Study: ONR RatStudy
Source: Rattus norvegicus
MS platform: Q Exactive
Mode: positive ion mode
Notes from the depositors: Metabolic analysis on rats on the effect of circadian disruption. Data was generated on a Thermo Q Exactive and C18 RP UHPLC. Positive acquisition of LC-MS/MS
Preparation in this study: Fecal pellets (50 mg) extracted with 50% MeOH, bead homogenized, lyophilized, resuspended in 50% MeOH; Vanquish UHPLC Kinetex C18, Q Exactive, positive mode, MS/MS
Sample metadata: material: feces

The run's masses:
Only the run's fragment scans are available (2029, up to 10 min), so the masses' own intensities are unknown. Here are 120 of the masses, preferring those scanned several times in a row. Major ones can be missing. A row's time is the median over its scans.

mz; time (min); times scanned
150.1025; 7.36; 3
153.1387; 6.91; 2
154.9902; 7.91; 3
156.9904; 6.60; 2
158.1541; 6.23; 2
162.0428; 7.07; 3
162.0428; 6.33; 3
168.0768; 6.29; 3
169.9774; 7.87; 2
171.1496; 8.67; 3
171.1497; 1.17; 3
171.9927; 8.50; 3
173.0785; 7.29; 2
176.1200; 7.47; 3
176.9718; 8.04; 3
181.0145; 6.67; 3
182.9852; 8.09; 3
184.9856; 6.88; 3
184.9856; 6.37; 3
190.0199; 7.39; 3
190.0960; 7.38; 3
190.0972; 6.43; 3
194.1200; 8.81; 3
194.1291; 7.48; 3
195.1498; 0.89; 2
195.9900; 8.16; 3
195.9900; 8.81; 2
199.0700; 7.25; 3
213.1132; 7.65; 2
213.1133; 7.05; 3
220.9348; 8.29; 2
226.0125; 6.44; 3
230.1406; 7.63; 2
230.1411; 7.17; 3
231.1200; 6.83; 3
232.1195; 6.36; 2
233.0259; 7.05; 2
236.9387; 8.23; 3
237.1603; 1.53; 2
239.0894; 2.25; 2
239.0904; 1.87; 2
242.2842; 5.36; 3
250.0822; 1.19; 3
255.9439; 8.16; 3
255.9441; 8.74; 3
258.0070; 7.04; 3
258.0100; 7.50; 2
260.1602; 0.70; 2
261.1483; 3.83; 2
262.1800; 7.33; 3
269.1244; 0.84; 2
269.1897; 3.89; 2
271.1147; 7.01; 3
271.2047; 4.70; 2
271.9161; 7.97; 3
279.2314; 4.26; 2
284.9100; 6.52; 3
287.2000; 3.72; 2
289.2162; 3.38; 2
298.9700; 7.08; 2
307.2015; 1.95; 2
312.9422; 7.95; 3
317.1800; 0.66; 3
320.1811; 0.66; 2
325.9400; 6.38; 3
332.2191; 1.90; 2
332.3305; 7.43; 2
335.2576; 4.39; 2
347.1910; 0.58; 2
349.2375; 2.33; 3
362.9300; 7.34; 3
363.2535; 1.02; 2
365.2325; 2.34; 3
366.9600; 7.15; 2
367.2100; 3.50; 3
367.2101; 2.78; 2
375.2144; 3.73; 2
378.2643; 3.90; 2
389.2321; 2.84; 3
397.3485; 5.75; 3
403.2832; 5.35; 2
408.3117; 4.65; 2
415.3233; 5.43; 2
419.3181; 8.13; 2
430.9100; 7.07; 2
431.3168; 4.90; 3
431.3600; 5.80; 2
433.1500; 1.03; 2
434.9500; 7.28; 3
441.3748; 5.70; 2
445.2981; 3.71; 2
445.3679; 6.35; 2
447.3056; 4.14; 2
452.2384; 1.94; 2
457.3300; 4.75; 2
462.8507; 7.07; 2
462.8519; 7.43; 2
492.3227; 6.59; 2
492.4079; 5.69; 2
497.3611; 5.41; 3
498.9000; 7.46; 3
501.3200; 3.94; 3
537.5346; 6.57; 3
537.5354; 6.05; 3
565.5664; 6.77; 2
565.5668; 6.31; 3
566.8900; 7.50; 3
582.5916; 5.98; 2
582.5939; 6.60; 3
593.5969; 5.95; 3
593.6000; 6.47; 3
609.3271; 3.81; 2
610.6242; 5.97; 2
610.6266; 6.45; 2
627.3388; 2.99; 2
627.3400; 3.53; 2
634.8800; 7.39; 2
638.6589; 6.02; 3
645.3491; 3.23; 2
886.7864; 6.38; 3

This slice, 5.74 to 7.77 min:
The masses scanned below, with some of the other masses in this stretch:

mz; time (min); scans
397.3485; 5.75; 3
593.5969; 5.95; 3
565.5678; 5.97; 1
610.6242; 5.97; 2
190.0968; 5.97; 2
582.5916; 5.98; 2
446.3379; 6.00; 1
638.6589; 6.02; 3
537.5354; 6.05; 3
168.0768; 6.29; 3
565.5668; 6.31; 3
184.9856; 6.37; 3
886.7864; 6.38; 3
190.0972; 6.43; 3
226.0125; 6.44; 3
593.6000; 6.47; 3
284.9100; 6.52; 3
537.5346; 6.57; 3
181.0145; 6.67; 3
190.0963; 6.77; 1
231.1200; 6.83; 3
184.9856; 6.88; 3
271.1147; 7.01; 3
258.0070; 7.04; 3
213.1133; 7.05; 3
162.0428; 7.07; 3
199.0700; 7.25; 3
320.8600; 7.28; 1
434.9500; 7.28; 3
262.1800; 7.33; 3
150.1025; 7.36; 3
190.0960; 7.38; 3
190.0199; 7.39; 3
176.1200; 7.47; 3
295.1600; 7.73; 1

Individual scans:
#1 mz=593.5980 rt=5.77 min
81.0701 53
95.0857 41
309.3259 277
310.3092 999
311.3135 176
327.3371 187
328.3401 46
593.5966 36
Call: [M+H]+ of C38H76N2O2; probably CCCCCCCCCCCCCCCCCC(=O)NCCNC(=O)CCCCCCCCCCCCCCCCC or a near isomer. Estimated probability 0.74. Class: Fatty Acyls.
Assigned peaks: 81.0701 = C6H9+; 95.0857 = C7H11+; 309.3259 = C20H41N2+; 310.3092 = C20H40NO+; 327.3371 = C20H43N2O+; 593.5966 = precursor

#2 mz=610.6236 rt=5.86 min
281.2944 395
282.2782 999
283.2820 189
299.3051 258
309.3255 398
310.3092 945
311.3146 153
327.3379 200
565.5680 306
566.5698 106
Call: Appears at about the same time as scan 1, and the two masses fit one molecule, C38H76N2O2, as [M+H]+ there and [M+NH4]+ here. The ion is then C38H80N3O2+.
Assigned peaks: 281.2944 = C18H37N2+; 282.2782 = C18H36NO+; 299.3051 = C18H39N2O+; 309.3255 = C20H41N2+; 310.3092 = C20H40NO+; 327.3379 = C20H43N2O+; 565.5680 = C36H73N2O2+ (loss of C2H7N)

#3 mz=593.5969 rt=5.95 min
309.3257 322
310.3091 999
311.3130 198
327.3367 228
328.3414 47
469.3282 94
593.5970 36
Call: [M+H]+ of C38H76N2O2; probably CCCCCCCCCCCCCCCCCC(=O)NCCNC(=O)CCCCCCCCCCCCCCCCC or a near isomer. Estimated probability 0.75. Class: Fatty Acyls.
Assigned peaks: 309.3257 = C20H41N2+; 310.3091 = C20H40NO+; 327.3367 = C20H43N2O+; 593.5970 = precursor

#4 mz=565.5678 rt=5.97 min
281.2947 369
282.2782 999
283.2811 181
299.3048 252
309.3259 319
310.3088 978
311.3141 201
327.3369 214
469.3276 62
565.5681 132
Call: [M+H]+ of C36H72N2O2; probably N-[2-(hexadecanoylamino)ethyl]octadecanamide, CCCCCCCCCCCCCCCCCC(=O)NCCNC(=O)CCCCCCCCCCCCCCC or a near isomer. Estimated probability 0.73. Class: Fatty Acyls.
Assigned peaks: 281.2947 = C18H37N2+; 282.2782 = C18H36NO+; 299.3048 = C18H39N2O+; 309.3259 = C20H41N2+; 310.3088 = C20H40NO+; 327.3369 = C20H43N2O+; 565.5681 = precursor

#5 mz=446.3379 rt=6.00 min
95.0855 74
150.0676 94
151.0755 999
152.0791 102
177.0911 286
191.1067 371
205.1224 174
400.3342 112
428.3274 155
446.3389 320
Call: Neutral losses: H2O to 428.3274, CH2O2 to 400.3342. Candidate ion formulas, none certain: C26H44N3O3+ 0.90. The first would be C26H43N3O3 as [M+H]+. If C26H44N3O3+: peaks explained: 428.3274 C26H42N3O2+, 400.3342 C25H42N3O+, 205.1224 C13H17O2+, 191.1067 C12H15O2+, 177.0911 C11H13O2+, 151.0755 C9H11O2+, 95.0855 C7H11+.

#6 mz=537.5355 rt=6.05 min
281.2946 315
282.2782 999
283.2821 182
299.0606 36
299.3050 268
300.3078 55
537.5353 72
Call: Tentatively N-[2-(hexadecanoylamino)ethyl]hexadecanamide, CCCCCCCCCCCCCCCC(=O)NCCNC(=O)CCCCCCCCCCCCCCC or a related isomer (C34H68N2O2, [M+H]+). Estimated probability 0.68. Class: Fatty Acyls.
Assigned peaks: 281.2946 = C18H37N2+; 282.2782 = C18H36NO+; 299.3050 = C18H39N2O+; 537.5353 = precursor

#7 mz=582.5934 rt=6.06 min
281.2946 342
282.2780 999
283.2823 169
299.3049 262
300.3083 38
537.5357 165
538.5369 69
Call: Elutes with scan 4, and together they fit one molecule, C36H72N2O2, as [M+H]+ there and [M+NH4]+ here. [M+NH4]+ of C36H72N2O2; probably N-[2-(hexadecanoylamino)ethyl]octadecanamide, CCCCCCCCCCCCCCCCCC(=O)NCCNC(=O)CCCCCCCCCCCCCCC or a near isomer. Estimated probability 0.72.
Assigned peaks: 281.2946 = C18H37N2+; 282.2780 = C18H36NO+; 299.3049 = C18H39N2O+; 537.5357 = C34H69N2O2+ (loss of C2H7N)

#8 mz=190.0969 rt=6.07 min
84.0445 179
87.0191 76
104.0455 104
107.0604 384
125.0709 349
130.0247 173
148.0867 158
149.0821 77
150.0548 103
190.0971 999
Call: C10H12N3O+; most likely C10H11N3O as [M+H]+. No structure assigned. A better scan would help confirm this. Estimated probability 0.85.
Assigned peaks: 84.0445 = C4H6NO+ (loss of C6H6N2); 107.0604 = C6H7N2+ (loss of C4H5NO); 125.0709 = C6H9N2O+ (loss of C4H3N); 148.0867 = C8H10N3+ (loss of C2H2O); 190.0971 = precursor
Structure candidates for C10H11N3O [M+H]+, most likely first: 18% Cc1cc(C)n2c(=O)cc(C)nc2n1 (in silico); 82% not listed

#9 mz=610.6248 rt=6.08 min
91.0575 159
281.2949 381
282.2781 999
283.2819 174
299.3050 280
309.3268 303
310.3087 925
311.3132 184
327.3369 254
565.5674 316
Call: This mass peaks at the same time as that of scan 1, and the two masses fit one molecule, C38H76N2O2, as [M+H]+ there and [M+NH4]+ here. That would make the ion C38H80N3O2+.
Assigned peaks: 281.2949 = C18H37N2+; 282.2781 = C18H36NO+; 299.3050 = C18H39N2O+; 309.3268 = C20H41N2+; 310.3087 = C20H40NO+; 327.3369 = C20H43N2O+; 565.5674 = C36H73N2O2+ (loss of C2H7N)

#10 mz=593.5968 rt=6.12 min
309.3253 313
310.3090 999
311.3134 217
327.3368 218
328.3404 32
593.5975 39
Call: [M+H]+ of C38H76N2O2; probably CCCCCCCCCCCCCCCCCC(=O)NCCNC(=O)CCCCCCCCCCCCCCCCC or a near isomer. Estimated probability 0.75. Class: Fatty Acyls.
Assigned peaks: 309.3253 = C20H41N2+; 310.3090 = C20H40NO+; 327.3368 = C20H43N2O+; 593.5975 = precursor

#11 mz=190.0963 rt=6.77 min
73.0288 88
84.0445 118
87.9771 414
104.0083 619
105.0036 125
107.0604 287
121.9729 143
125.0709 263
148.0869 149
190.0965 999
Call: Composition C10H12N3O+; not identified further. A better scan would help confirm this.

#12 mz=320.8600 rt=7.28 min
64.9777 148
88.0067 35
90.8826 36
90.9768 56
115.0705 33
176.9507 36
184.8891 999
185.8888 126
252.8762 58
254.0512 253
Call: Likely inorganic or metal-containing ion. Estimated probability 0.80.

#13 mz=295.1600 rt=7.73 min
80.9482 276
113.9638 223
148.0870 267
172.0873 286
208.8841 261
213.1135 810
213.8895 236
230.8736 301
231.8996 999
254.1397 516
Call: Unassigned.

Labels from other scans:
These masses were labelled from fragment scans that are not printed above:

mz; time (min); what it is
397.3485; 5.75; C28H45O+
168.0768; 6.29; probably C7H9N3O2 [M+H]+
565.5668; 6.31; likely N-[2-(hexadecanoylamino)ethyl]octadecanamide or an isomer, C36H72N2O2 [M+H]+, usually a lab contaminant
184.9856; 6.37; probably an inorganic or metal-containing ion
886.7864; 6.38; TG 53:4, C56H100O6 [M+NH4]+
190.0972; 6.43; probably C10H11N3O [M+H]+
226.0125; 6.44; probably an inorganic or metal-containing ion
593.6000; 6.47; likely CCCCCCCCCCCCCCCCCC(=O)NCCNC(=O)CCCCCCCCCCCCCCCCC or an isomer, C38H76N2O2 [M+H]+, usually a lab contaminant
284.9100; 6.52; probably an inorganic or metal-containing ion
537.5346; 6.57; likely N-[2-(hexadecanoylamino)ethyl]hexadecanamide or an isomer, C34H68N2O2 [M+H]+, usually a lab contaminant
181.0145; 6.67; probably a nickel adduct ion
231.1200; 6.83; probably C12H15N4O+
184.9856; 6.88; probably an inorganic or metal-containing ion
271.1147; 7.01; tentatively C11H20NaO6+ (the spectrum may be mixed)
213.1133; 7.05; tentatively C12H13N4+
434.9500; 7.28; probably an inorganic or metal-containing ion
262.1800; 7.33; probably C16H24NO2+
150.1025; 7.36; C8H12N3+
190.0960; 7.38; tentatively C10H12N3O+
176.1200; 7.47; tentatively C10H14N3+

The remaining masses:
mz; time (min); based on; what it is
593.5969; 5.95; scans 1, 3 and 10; likely CCCCCCCCCCCCCCCCCC(=O)NCCNC(=O)CCCCCCCCCCCCCCCCC or an isomer, C38H76N2O2 [M+H]+, usually a lab contaminant
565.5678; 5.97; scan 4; likely N-[2-(hexadecanoylamino)ethyl]octadecanamide or an isomer, C36H72N2O2 [M+H]+, usually a lab contaminant
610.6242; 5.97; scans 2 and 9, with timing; probably [M+NH4]+ of the molecule that gives 593.5969 (C38H76N2O2), usually a lab contaminant
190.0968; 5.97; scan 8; probably C10H11N3O [M+H]+
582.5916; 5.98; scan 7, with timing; probably [M+NH4]+ of the molecule that gives 565.5678 (likely N-[2-(hexadecanoylamino)ethyl]octadecanamide or an isomer), usually a lab contaminant
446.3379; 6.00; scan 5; unassigned
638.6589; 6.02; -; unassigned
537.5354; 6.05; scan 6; tentatively N-[2-(hexadecanoylamino)ethyl]hexadecanamide or an isomer, C34H68N2O2 [M+H]+, usually a lab contaminant
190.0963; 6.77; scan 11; probably C10H12N3O+
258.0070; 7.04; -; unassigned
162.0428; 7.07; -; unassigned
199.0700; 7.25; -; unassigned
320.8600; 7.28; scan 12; probably an inorganic or metal-containing ion
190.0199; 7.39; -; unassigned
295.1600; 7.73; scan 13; unassigned

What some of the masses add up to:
- At 5.95 min, 2 masses probably come from one molecule, likely CCCCCCCCCCCCCCCCCC(=O)NCCNC(=O)CCCCCCCCCCCCCCCCC or an isomer (C38H76N2O2), usually a lab contaminant: 593.5969 [M+H]+ and 610.6242 [M+NH4]+.
- At 5.97 min, 2 masses probably come from one molecule, likely N-[2-(hexadecanoylamino)ethyl]octadecanamide or an isomer (C36H72N2O2), usually a lab contaminant: 565.5678 [M+H]+ and 582.5916 [M+NH4]+.